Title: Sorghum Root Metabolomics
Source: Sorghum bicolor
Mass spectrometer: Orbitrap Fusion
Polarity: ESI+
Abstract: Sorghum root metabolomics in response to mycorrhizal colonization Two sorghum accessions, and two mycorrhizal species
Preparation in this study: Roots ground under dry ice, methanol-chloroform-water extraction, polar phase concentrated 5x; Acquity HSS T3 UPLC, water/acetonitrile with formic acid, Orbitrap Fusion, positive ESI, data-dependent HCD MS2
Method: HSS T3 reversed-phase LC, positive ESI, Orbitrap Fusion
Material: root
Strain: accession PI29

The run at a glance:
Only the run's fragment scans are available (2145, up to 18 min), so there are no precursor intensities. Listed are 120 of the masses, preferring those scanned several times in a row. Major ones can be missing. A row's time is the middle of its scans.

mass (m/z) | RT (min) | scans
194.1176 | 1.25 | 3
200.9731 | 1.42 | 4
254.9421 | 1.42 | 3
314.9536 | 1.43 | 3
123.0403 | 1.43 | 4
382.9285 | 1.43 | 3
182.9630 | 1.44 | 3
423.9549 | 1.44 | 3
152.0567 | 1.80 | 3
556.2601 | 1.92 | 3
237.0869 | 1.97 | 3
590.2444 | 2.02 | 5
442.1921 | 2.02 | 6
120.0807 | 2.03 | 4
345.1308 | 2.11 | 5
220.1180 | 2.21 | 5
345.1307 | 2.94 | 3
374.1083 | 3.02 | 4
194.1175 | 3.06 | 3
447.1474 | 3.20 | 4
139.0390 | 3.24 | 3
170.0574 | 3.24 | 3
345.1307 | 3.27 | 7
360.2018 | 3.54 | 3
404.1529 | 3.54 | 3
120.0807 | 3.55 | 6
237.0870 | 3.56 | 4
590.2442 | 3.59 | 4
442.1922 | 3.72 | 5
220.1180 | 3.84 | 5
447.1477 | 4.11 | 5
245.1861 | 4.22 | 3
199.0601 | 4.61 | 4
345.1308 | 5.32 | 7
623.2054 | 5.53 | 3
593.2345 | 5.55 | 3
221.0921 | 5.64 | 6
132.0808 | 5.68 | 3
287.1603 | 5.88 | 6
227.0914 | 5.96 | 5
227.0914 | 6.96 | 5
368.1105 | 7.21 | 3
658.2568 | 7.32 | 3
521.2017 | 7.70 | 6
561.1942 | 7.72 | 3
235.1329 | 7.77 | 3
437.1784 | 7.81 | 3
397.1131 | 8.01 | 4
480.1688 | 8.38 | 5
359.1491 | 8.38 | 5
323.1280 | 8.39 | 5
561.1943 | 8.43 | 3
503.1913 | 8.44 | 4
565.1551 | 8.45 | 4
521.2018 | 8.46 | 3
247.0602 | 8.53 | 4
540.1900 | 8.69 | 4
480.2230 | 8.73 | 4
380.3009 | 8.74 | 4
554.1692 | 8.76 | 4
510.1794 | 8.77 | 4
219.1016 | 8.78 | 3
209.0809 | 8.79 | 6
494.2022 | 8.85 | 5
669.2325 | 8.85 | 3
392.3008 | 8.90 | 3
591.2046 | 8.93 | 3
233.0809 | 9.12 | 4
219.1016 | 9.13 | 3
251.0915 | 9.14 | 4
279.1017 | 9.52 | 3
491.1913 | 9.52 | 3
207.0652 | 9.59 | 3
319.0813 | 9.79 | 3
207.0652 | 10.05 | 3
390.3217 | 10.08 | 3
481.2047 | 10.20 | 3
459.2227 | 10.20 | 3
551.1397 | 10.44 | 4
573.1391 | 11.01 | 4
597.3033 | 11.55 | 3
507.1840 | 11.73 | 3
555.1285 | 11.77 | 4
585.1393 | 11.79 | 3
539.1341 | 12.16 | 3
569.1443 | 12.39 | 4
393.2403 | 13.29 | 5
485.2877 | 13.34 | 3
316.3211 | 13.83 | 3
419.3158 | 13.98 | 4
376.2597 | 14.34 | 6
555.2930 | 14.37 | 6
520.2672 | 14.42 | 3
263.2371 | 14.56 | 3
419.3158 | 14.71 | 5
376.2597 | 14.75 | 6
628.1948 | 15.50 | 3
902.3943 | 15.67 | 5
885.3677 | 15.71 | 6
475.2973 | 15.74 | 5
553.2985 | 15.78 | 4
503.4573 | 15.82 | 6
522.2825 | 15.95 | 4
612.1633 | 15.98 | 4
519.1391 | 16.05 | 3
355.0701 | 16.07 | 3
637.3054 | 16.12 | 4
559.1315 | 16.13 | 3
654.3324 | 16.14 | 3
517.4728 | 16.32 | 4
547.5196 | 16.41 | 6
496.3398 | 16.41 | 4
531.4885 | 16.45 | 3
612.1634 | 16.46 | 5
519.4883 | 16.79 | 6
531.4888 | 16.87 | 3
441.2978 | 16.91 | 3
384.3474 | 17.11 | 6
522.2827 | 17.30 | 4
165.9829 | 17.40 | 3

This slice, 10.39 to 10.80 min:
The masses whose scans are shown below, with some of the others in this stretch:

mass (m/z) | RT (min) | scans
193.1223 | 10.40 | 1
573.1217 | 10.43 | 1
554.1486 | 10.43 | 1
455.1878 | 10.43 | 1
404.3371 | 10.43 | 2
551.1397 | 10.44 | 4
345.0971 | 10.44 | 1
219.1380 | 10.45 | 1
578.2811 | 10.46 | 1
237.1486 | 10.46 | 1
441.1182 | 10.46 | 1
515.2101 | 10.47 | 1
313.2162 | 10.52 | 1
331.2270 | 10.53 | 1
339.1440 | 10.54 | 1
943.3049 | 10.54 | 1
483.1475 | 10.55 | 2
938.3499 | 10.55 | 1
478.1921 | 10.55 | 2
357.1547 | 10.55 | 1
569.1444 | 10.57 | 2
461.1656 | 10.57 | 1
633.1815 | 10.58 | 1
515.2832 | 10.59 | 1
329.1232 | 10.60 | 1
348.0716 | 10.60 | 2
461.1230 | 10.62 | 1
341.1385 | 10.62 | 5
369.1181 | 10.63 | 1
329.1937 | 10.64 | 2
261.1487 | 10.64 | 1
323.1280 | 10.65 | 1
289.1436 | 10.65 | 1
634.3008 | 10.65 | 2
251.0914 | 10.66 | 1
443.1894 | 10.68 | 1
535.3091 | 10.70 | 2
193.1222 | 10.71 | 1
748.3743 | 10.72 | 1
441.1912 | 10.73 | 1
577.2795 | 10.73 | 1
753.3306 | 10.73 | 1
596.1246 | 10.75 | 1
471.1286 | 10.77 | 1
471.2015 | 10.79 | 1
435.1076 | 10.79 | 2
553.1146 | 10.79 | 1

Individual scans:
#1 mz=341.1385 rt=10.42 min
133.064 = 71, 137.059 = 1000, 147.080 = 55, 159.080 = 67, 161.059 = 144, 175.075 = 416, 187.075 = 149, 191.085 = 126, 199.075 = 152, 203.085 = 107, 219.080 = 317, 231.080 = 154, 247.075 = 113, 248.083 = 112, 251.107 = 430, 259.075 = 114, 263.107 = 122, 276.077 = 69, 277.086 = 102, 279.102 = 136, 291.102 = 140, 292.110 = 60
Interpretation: Composition C20H21O5+; not identified further. Estimated probability 1.00.
Candidates for C20H22O6 [M+H-H2O]+, with the chance of each:
10% Dehydrodiconiferyl alcohol, COc1cc(C2Oc3c(OC)cc(C=CCO)cc3C2CO)ccc1O
3% COc1cc(C2Oc3cc(C=CCO)cc(OC)c3C2CO)ccc1O
87% none of these
Fragment ions:
133.064 C9H9O+
137.059 C8H9O2+
147.080 C10H11O+ (loss of C10H10O4)
159.080 C11H11O+ (loss of C9H10O4)
161.059 C10H9O2+ (loss of C10H12O3)
175.075 C11H11O2+ (loss of C9H10O3)
187.075 C12H11O2+ (loss of C8H10O3)
191.085 C15H11+ (loss of C5H10O5)
199.075 C13H11O2+ (loss of C7H10O3)
203.085 C16H11+ (loss of C4H10O5)
219.080 C16H11O+ (loss of C4H10O4)
231.080 C17H11O+
247.075 C17H11O2+
248.083 C17H12O2+•
251.107 C17H15O2+ (loss of C3H6O3)
259.075 C18H11O2+
263.107 C18H15O2+ (loss of C2H6O3)
277.086 C18H13O3+
279.102 C18H15O3+ (loss of C2H6O2)

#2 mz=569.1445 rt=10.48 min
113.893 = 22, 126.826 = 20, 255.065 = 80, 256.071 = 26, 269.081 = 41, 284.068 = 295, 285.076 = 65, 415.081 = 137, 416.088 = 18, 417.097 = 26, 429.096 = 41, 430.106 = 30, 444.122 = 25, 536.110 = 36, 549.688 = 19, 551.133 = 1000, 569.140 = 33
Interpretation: C32H25O10+; most likely C32H24O10 as [M+H]+. No structure assigned. Estimated probability 0.89.
Fragment ions:
255.065 C15H11O4+
269.081 C16H13O4+
284.068 C16H12O5+•
285.076 C16H13O5+
429.096 C25H17O7+ (loss of C7H8O3)
551.133 C32H23O9+ (loss of H2O)
569.140 C32H25O10+ precursor

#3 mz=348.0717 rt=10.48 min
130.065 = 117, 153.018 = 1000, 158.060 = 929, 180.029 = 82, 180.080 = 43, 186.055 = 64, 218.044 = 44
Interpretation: Level 4: C16H14NO8+.
Fragment ions:
153.018 C7H5O4+ (loss of C9H9NO4)
158.060 C10H8NO+ (loss of C6H6O7)
180.029 C8H6NO4+ (loss of C8H8O4)
180.080 C13H10N+ (loss of C3H4O8)
186.055 C11H8NO2+ (loss of C5H6O6)
218.044 C11H8NO4+ (loss of C5H6O4)

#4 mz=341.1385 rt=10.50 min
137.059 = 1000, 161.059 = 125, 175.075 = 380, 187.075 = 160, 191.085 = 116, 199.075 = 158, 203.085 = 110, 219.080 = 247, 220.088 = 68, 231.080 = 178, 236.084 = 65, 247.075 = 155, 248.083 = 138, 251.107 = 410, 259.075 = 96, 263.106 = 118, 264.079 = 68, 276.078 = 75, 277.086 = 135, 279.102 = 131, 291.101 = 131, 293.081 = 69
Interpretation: Composition C20H21O5+; not identified further. Estimated probability 1.00.
Fragment ions:
137.059 C8H9O2+
161.059 C10H9O2+ (loss of C10H12O3)
175.075 C11H11O2+ (loss of C9H10O3)
187.075 C12H11O2+ (loss of C8H10O3)
191.085 C15H11+ (loss of C5H10O5)
199.075 C13H11O2+ (loss of C7H10O3)
203.085 C16H11+ (loss of C4H10O5)
219.080 C16H11O+ (loss of C4H10O4)
231.080 C17H11O+
247.075 C17H11O2+
248.083 C17H12O2+•
251.107 C17H15O2+ (loss of C3H6O3)
259.075 C18H11O2+
263.106 C18H15O2+ (loss of C2H6O3)
277.086 C18H13O3+
291.101 C19H15O3+

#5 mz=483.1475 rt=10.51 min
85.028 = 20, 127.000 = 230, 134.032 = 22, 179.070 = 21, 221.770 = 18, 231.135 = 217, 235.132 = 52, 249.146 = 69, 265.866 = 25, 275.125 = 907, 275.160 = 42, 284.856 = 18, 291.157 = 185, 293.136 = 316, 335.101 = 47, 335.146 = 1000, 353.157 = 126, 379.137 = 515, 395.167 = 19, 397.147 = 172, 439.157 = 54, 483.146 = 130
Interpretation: C20H28NaO12+; most likely C20H28O12 as [M+Na]+. No structure assigned. Estimated probability 0.98.
Fragment ions:
127.000 C3H4NaO4+
231.135 C13H20NaO2+
235.132 C14H19O3+
249.146 C13H22NaO3+
275.125 C14H20NaO4+
291.157 C15H24NaO4+ (loss of C5H4O8)
353.157 C16H26NaO7+ (loss of C4H2O5)
379.137 C19H23O8+
397.147 C19H25O9+ (loss of CH3NaO3)
439.157 C19H28NaO10+ (loss of CO2)
483.146 C20H28NaO12+ precursor

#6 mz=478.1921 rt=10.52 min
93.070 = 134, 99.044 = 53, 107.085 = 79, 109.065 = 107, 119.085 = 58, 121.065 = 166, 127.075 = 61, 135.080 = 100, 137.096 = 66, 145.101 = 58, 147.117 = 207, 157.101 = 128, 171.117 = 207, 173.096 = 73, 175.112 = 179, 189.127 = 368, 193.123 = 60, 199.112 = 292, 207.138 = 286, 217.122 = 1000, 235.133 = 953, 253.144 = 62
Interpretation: Appears at about the same time as scan 5, and the two masses fit one molecule, C20H28O12, as [M+Na]+ there and [M+NH4]+ here. The ion is then C20H32NO12+.
Fragment ions:
93.070 C7H9+
99.044 C5H7O2+
107.085 C8H11+
109.065 C7H9O+
119.085 C9H11+
121.065 C8H9O+
127.075 C7H11O2+
135.080 C9H11O+
137.096 C9H13O+
145.101 C11H13+
147.117 C11H15+
157.101 C12H13+
171.117 C13H15+
173.096 C12H13O+
175.112 C12H15O+
189.127 C13H17O+
193.123 C12H17O2+
199.112 C14H15O+
207.138 C13H19O2+
217.122 C14H17O2+
235.133 C14H19O3+

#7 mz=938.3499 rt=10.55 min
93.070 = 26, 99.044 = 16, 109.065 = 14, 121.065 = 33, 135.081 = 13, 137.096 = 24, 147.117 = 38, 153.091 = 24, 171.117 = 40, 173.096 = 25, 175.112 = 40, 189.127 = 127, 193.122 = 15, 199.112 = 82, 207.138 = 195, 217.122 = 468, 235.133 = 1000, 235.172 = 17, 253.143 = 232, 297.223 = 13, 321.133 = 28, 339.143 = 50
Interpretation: Ion formula probably C40H60NO24+. This ion alone may not settle the call. Estimated probability 0.69.
Fragment ions:
171.117 C13H15+
175.112 C12H15O+
189.127 C13H17O+
199.112 C14H15O+
207.138 C13H19O2+
217.122 C14H17O2+
235.133 C14H19O3+
253.143 C14H21O4+
339.143 C17H23O7+

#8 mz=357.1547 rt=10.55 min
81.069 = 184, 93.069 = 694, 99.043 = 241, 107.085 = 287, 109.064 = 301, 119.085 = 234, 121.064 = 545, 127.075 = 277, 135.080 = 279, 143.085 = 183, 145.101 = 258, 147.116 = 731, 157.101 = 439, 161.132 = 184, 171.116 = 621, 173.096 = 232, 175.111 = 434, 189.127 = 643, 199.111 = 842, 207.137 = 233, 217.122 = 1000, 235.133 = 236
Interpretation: C17H25O8+; most likely C17H24O8 as [M+H]+. No structure assigned. Estimated probability 0.81.
Fragment ions:
81.069 C6H9+
93.069 C7H9+
99.043 C5H7O2+
107.085 C8H11+
109.064 C7H9O+
119.085 C9H11+
121.064 C8H9O+
127.075 C7H11O2+
135.080 C9H11O+
143.085 C11H11+
145.101 C11H13+
147.116 C11H15+
157.101 C12H13+
161.132 C12H17+ (loss of C5H8O8)
171.116 C13H15+ (loss of C4H10O8)
173.096 C12H13O+ (loss of C5H12O7)
175.111 C12H15O+ (loss of C5H10O7)
189.127 C13H17O+ (loss of C4H8O7)
199.111 C14H15O+
207.137 C13H19O2+ (loss of C4H6O6)
217.122 C14H17O2+ (loss of C3H8O6)
235.133 C14H19O3+ (loss of C3H6O5)

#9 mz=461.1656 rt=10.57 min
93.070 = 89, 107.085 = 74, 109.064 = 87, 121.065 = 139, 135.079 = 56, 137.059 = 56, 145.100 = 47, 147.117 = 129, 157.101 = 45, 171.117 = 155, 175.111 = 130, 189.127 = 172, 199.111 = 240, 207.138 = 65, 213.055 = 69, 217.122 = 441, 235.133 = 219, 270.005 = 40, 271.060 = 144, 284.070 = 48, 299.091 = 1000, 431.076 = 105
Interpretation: Appears at about the same time as scan 5, and the two masses fit one molecule, C20H28O12, as [M+Na]+ there and [M+H]+ here. So this ion is probably C20H29O12+.
Fragment ions:
93.070 C7H9+
107.085 C8H11+
109.064 C7H9O+
121.065 C8H9O+
135.079 C9H11O+
137.059 C8H9O2+
145.100 C11H13+
147.117 C11H15+
157.101 C12H13+
171.117 C13H15+
175.111 C12H15O+
189.127 C13H17O+
199.111 C14H15O+
207.138 C13H19O2+
213.055 C13H9O3+
217.122 C14H17O2+
235.133 C14H19O3+
299.091 C17H15O5+

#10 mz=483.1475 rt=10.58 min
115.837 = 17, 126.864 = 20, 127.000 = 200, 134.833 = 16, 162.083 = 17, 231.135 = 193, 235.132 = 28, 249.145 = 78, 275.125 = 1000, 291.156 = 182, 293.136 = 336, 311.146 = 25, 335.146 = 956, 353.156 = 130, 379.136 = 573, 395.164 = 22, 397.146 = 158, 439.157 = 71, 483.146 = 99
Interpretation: C20H28NaO12+; most likely C20H28O12 as [M+Na]+. No structure assigned. Estimated probability 0.98.
Fragment ions:
127.000 C3H4NaO4+
231.135 C13H20NaO2+
249.145 C13H22NaO3+
275.125 C14H20NaO4+
291.156 C15H24NaO4+ (loss of C5H4O8)
293.136 C14H22NaO5+ (loss of C6H6O7)
335.146 C16H24NaO6+ (loss of C4H4O6)
353.156 C16H26NaO7+ (loss of C4H2O5)
379.136 C17H24NaO8+ (loss of C3H4O4)
397.146 C17H26NaO9+ (loss of C3H2O3)
439.157 C19H28NaO10+ (loss of CO2)
483.146 C20H28NaO12+ precursor

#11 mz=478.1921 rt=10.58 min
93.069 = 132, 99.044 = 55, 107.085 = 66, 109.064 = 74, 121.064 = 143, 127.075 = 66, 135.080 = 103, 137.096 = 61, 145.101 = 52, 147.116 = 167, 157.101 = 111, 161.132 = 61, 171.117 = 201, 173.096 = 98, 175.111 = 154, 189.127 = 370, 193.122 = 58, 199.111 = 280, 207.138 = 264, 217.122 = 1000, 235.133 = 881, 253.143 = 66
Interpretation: Elutes with scan 5, and the two masses fit one molecule, C20H28O12, as [M+Na]+ there and [M+NH4]+ here. The ion is then C20H32NO12+.
Fragment ions:
93.069 C7H9+
99.044 C5H7O2+
107.085 C8H11+
109.064 C7H9O+
121.064 C8H9O+
127.075 C7H11O2+
135.080 C9H11O+
137.096 C9H13O+
145.101 C11H13+
147.116 C11H15+
157.101 C12H13+
161.132 C12H17+
171.117 C13H15+
173.096 C12H13O+
175.111 C12H15O+
189.127 C13H17O+
193.122 C12H17O2+
199.111 C14H15O+
207.138 C13H19O2+
217.122 C14H17O2+
235.133 C14H19O3+
253.143 C14H21O4+

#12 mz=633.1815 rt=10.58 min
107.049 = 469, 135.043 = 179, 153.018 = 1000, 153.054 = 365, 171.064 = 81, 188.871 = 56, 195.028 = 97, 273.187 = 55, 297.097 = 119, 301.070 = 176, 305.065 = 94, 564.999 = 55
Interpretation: C30H33O15+; most likely C30H32O15 as [M+H]+. No structure assigned. Estimated probability 0.91.
Fragment ions:
107.049 C7H7O+
135.043 C8H7O2+
153.018 C7H5O4+
153.054 C8H9O3+
171.064 C8H11O4+
195.028 C9H7O5+
297.097 C14H17O7+
301.070 C16H13O6+
305.065 C15H13O7+

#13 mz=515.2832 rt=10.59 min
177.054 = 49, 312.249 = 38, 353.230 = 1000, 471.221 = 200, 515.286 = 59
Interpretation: C24H44NaO10+; most likely C24H44O10 as [M+Na]+. No structure assigned. Estimated probability 0.82.
Fragment ions:
177.054 C10H9O3+
353.230 C18H34NaO5+ (loss of C6H10O5)
515.286 C24H44NaO10+ precursor

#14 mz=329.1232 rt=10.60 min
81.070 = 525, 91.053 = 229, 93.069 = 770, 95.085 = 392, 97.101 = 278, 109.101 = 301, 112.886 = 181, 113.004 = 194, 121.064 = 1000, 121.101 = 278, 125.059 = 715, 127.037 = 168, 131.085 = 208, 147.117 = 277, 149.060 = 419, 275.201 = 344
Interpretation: C15H21O8+; most likely C15H20O8 as [M+H]+. No structure assigned. Estimated probability 0.70.
Candidates for C15H20O8 [M+H]+, with the chance of each:
9% CC(=O)c1c(C)cc(OC2OC(CO)C(O)C(O)C2O)cc1O
7% Paeonoside, COc1ccc(C(C)=O)c(OC2OC(CO)C(O)C(O)C2O)c1
3% CC(=O)c1cc(OC2OC(CO)C(O)C(O)C2O)cc(O)c1C
81% none of these
Fragment ions:
81.070 C6H9+
91.053 C7H7+
93.069 C7H9+
95.085 C7H11+
97.101 C7H13+
109.101 C8H13+
121.064 C8H9O+
121.101 C9H13+
125.059 C7H9O2+
131.085 C10H11+ (loss of C5H10O8)
147.117 C11H15+ (loss of C4H6O8)
149.060 C9H9O2+ (loss of C6H12O6)

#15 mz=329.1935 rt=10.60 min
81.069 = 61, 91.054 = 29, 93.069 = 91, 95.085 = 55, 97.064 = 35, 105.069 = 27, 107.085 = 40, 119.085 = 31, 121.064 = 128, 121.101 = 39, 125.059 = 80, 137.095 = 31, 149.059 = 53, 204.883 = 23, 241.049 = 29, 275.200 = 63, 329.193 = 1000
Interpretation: Ion formula probably C13H25N6O4+. This spectrum alone may not be enough to confirm it. Estimated probability 0.64.
Candidates for C13H24N6O4 [M+H]+, with the chance of each:
35% H-Gly-Pro-Arg-OH, NCC(=O)N1CCCC1C(=O)NC(CCCN=C(N)N)C(=O)O
65% none of these
Fragment ions:
81.069 C6H9+
91.054 C7H7+
93.069 C7H9+
95.085 C7H11+
97.064 C6H9O+
105.069 C8H9+
107.085 C8H11+
119.085 C9H11+
121.064 C8H9O+
121.101 C9H13+
125.059 C7H9O2+
137.095 C9H13O+ (loss of C4H12N6O3)
149.059 C9H9O2+ (loss of C4H16N6O2)
329.193 C13H25N6O4+ precursor

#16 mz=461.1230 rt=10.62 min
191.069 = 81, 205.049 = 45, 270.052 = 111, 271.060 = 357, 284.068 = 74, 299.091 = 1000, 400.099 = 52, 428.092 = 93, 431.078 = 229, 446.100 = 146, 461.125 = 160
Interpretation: Ranked ion formulas (unconfirmed): C21H26NaO8S+ 0.17. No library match.

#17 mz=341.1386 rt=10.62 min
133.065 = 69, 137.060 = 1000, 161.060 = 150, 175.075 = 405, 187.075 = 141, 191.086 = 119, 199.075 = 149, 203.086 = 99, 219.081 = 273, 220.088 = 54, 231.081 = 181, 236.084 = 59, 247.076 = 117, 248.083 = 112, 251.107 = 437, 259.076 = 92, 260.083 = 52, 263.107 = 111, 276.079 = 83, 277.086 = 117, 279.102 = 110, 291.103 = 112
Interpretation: Composition C20H21O5+; not identified further. Estimated probability 1.00.
Candidates for C20H22O6 [M+H-H2O]+, with the chance of each:
10% Dehydrodiconiferyl alcohol, COc1cc(C2Oc3c(OC)cc(C=CCO)cc3C2CO)ccc1O
3% COc1cc(C2Oc3cc(C=CCO)cc(OC)c3C2CO)ccc1O
87% none of these
Fragment ions:
133.065 C9H9O+
137.060 C8H9O2+
161.060 C10H9O2+ (loss of C10H12O3)
175.075 C11H11O2+ (loss of C9H10O3)
187.075 C12H11O2+ (loss of C8H10O3)
191.086 C15H11+ (loss of C5H10O5)
199.075 C13H11O2+ (loss of C7H10O3)
203.086 C16H11+ (loss of C4H10O5)
219.081 C16H11O+ (loss of C4H10O4)
231.081 C17H11O+

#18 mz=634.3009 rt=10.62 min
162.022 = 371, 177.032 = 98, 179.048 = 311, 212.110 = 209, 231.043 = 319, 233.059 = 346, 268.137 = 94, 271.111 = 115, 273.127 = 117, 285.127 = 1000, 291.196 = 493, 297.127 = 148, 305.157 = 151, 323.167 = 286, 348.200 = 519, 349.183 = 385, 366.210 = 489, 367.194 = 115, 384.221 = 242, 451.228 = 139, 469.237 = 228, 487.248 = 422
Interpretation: Ion formula probably C28H48N3O11S+. Estimated probability 0.73.
Fragment ions:
162.022 C5H8NO3S+
212.110 C11H18NOS+
268.137 C14H22NO2S+
271.111 C20H15O+
273.127 C20H17O+
297.127 C22H17O+
348.200 C16H30NO7+
366.210 C16H32NO8+
384.221 C16H34NO9+
451.228 C19H35N2O10+ (loss of C9H13NOS)
469.237 C19H37N2O11+ (loss of C9H11NS)
487.248 C26H37N3O4S+•

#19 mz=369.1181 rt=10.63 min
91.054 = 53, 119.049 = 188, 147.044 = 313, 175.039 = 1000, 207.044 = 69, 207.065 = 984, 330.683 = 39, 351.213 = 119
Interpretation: Composition C17H21O9+; not identified further. Estimated probability 1.00. Class: Cinnamic acids and derivatives.
Fragment ions:
91.054 C7H7+
119.049 C8H7O+
147.044 C9H7O2+
175.039 C10H7O3+ (loss of C7H14O6)
207.065 C11H11O4+ (loss of C6H10O5)

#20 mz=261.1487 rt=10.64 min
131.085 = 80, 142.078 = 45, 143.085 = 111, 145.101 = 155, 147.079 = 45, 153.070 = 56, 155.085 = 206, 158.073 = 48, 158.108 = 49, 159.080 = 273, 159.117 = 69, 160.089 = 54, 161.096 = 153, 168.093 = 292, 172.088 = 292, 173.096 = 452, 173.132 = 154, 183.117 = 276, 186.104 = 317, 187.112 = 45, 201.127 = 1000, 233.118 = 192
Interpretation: Composition C16H21O3+; not identified further. Estimated probability 1.00.
Fragment ions:
131.085 C10H11+ (loss of C6H10O3)
143.085 C11H11+ (loss of C5H10O3)
145.101 C11H13+ (loss of C5H8O3)
147.079 C10H11O+ (loss of C6H10O2)
155.085 C12H11+ (loss of C4H10O3)
159.080 C11H11O+ (loss of C5H10O2)
159.117 C12H15+ (loss of C4H6O3)
161.096 C11H13O+ (loss of C5H8O2)
168.093 C13H12+•
172.088 C12H12O+•
173.096 C12H13O+ (loss of C4H8O2)
173.132 C13H17+ (loss of C3H4O3)
183.117 C14H15+ (loss of C2H6O3)
186.104 C13H14O+•
187.112 C13H15O+ (loss of C3H6O2)
201.127 C14H17O+ (loss of C2H4O2)

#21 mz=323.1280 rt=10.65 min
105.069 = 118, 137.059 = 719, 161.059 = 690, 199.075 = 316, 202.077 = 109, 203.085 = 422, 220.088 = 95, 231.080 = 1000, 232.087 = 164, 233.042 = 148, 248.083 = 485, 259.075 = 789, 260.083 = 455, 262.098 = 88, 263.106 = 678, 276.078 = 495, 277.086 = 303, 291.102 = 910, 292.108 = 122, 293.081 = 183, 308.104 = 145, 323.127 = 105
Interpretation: Composition C20H19O4+; not identified further. Estimated probability 1.00.
Fragment ions:
105.069 C8H9+
137.059 C8H9O2+ (loss of C12H10O2)
161.059 C10H9O2+ (loss of C10H10O2)
199.075 C13H11O2+ (loss of C7H8O2)
202.077 C16H10+•
203.085 C16H11+ (loss of C4H8O4)
231.080 C17H11O+ (loss of C3H8O3)
232.087 C17H12O+•
248.083 C17H12O2+•
259.075 C18H11O2+
260.083 C18H12O2+•
263.106 C18H15O2+ (loss of C2H4O2)
276.078 C18H12O3+•
277.086 C18H13O3+ (loss of C2H6O)
291.102 C19H15O3+ (loss of CH4O)
292.108 C19H16O3+•
308.104 C19H16O4+•
323.127 C20H19O4+ precursor

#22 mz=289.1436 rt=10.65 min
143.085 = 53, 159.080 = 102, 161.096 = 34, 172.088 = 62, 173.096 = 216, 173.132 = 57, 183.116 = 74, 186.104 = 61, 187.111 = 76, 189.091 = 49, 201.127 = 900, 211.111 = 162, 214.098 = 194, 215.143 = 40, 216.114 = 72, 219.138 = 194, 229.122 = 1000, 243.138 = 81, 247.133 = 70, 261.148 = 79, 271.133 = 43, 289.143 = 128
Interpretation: Composition C17H21O4+; not identified further. Estimated probability 1.00.
Fragment ions:
143.085 C11H11+ (loss of C6H10O4)
159.080 C11H11O+ (loss of C6H10O3)
173.096 C12H13O+ (loss of C5H8O3)
173.132 C13H17+ (loss of C4H4O4)
183.116 C14H15+ (loss of C3H6O4)
187.111 C13H15O+ (loss of C4H6O3)
189.091 C12H13O2+ (loss of C5H8O2)
201.127 C14H17O+ (loss of C3H4O3)
211.111 C15H15O+ (loss of C2H6O3)
214.098 C14H14O2+•
219.138 C14H19O2+ (loss of C3H2O2)
229.122 C15H17O2+ (loss of C2H4O2)
243.138 C16H19O2+ (loss of CH2O2)
247.133 C15H19O3+ (loss of C2H2O)
261.148 C16H21O3+ (loss of CO)
271.133 C17H19O3+ (loss of H2O)
289.143 C17H21O4+ precursor

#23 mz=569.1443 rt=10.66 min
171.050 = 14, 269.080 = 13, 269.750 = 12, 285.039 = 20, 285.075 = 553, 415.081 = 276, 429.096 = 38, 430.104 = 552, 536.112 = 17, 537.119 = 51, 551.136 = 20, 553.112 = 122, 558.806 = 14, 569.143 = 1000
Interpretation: Ion formula probably C32H25O10+. Estimated probability 0.72.
Fragment ions:
285.075 C16H13O5+
415.081 C24H15O7+ (loss of C8H10O3)
429.096 C25H17O7+ (loss of C7H8O3)
430.104 C25H18O7+•
553.112 C31H21O10+ (loss of CH4)
569.143 C32H25O10+ precursor

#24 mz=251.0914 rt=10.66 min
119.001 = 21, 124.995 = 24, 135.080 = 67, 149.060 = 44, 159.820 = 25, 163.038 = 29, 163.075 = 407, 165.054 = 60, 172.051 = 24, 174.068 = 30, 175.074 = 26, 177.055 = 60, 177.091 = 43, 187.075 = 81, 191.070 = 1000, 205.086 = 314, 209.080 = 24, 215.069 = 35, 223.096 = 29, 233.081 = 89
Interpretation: C13H15O5+; most likely C13H14O5 as [M+H]+. No structure assigned. Estimated probability 0.85.
Fragment ions:
135.080 C9H11O+ (loss of C4H4O4)
149.060 C9H9O2+ (loss of C4H6O3)
163.075 C10H11O2+ (loss of C3H4O3)
165.054 C9H9O3+ (loss of C4H6O2)
177.055 C10H9O3+ (loss of C3H6O2)
177.091 C11H13O2+ (loss of C2H2O3)
187.075 C12H11O2+ (loss of CH2O2 + H2O)
191.070 C11H11O3+ (loss of C2H4O2)
205.086 C12H13O3+ (loss of CH2O2)
233.081 C13H13O4+ (loss of H2O)

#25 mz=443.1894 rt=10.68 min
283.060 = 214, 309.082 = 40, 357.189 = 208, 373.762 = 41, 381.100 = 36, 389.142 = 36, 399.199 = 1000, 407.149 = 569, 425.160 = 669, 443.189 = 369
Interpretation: Precursor loses CO2 to 399.199, C3H2O3 to 357.189. No formula scored well. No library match.

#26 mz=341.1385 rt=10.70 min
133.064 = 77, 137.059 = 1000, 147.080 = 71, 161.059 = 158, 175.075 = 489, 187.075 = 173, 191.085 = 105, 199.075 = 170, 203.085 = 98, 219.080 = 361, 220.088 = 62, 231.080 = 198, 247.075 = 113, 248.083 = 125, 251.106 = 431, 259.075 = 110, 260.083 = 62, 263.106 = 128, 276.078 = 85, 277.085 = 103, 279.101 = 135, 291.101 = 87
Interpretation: Composition C20H21O5+; not identified further. Estimated probability 1.00.
Fragment ions:
133.064 C9H9O+
137.059 C8H9O2+
147.080 C10H11O+ (loss of C10H10O4)
161.059 C10H9O2+ (loss of C10H12O3)
175.075 C11H11O2+ (loss of C9H10O3)
187.075 C12H11O2+ (loss of C8H10O3)
191.085 C15H11+ (loss of C5H10O5)
199.075 C13H11O2+ (loss of C7H10O3)
203.085 C16H11+ (loss of C4H10O5)
219.080 C16H11O+ (loss of C4H10O4)
231.080 C17H11O+
247.075 C17H11O2+
248.083 C17H12O2+•
251.106 C17H15O2+ (loss of C3H6O3)
259.075 C18H11O2+
263.106 C18H15O2+ (loss of C2H6O3)
277.085 C18H13O3+
279.101 C18H15O3+ (loss of C2H6O2)
291.101 C19H15O3+

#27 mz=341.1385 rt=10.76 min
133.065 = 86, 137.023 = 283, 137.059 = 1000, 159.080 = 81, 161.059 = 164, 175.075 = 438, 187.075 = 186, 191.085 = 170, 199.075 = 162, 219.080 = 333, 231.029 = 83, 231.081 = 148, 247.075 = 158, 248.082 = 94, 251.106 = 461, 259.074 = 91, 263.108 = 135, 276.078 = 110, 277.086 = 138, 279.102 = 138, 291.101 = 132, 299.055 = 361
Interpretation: Composition C20H21O5+; not identified further. Estimated probability 1.00.
Candidates for C20H22O6 [M+H-H2O]+, with the chance of each:
9% Dehydrodiconiferyl alcohol, COc1cc(C2Oc3c(OC)cc(C=CCO)cc3C2CO)ccc1O
3% COc1cc(C2Oc3cc(C=CCO)cc(OC)c3C2CO)ccc1O
88% none of these
Fragment ions:
133.065 C9H9O+
137.023 C7H5O3+
137.059 C8H9O2+
159.080 C11H11O+ (loss of C9H10O4)
161.059 C10H9O2+ (loss of C10H12O3)
175.075 C11H11O2+ (loss of C9H10O3)
187.075 C12H11O2+ (loss of C8H10O3)
191.085 C15H11+ (loss of C5H10O5)
199.075 C13H11O2+ (loss of C7H10O3)
219.080 C16H11O+ (loss of C4H10O4)
231.029 C12H7O5+ (loss of C8H14)
231.081 C17H11O+
247.075 C17H11O2+
251.106 C17H15O2+ (loss of C3H6O3)
259.074 C18H11O2+
276.078 C18H12O3+•
291.101 C19H15O3+

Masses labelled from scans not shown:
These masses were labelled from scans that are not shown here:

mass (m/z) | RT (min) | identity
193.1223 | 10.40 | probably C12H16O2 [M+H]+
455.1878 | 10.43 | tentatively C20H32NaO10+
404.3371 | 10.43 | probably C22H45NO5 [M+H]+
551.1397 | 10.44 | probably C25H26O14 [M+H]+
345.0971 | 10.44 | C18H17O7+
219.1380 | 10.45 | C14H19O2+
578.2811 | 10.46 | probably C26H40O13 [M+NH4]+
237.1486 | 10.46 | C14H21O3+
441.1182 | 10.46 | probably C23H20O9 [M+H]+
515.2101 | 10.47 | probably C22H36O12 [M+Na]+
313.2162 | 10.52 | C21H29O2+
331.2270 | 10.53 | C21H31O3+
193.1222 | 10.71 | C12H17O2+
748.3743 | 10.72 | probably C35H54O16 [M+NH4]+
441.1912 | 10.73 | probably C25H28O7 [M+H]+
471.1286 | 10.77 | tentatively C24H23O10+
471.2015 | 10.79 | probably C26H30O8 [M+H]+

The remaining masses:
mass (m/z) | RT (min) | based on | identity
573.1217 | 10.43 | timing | probably [M+Na]+ of the molecule that gives 551.1397 (C25H26O14)
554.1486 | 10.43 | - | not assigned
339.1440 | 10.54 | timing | probably [M+H-H2O]+ of the molecule that gives 357.1547 (C17H24O8)
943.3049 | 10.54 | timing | probably [2M+Na]+ of the molecule that gives 461.1656 (C20H28O12)
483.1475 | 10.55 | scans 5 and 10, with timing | probably [M+Na]+ of the molecule that gives 461.1656 (C20H28O12)
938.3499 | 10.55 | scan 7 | tentatively C40H60NO24+
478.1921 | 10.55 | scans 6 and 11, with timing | probably [M+NH4]+ of the molecule that gives 461.1656 (C20H28O12)
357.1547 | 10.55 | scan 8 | probably C17H24O8 [M+H]+
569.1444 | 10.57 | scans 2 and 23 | probably C32H24O10 [M+H]+
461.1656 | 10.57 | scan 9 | probably C20H28O12 [M+H]+
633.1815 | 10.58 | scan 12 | probably C30H32O15 [M+H]+
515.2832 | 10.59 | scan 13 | probably C24H44O10 [M+Na]+
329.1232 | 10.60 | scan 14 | probably C15H20O8 [M+H]+
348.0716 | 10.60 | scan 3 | C16H14NO8+
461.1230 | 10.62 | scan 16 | not assigned
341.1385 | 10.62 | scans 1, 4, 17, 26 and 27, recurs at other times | C20H21O5+ (perhaps background, or a peak's tail)
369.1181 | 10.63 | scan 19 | C17H21O9+
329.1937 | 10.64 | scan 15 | tentatively C13H25N6O4+
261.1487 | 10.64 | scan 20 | C16H21O3+
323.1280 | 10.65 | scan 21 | C20H19O4+
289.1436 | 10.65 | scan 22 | C17H21O4+
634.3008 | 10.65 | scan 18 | tentatively C28H48N3O11S+
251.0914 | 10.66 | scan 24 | probably C13H14O5 [M+H]+
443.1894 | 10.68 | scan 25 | not assigned
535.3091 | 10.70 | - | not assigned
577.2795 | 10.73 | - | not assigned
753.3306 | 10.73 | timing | probably [M+Na]+ of the molecule that gives 748.3743 (C35H54O16)
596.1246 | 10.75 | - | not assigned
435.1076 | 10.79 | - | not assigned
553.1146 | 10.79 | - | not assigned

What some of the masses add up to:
- At 10.44 min, 2 masses probably come from one molecule, C25H26O14: 551.1397 [M+H]+ and 573.1217 [M+Na]+.
- At 10.55 min, 2 masses probably come from one molecule, C17H24O8: 357.1547 [M+H]+ and 339.1440 [M+H-H2O]+.
- At 10.57 min, 4 masses probably come from one molecule, C20H28O12: 461.1656 [M+H]+, 483.1475 [M+Na]+, 478.1921 [M+NH4]+ and 943.3049 [2M+Na]+.
- At 10.72 min, 2 masses probably come from one molecule, C35H54O16: 748.3743 [M+NH4]+ and 753.3306 [M+Na]+.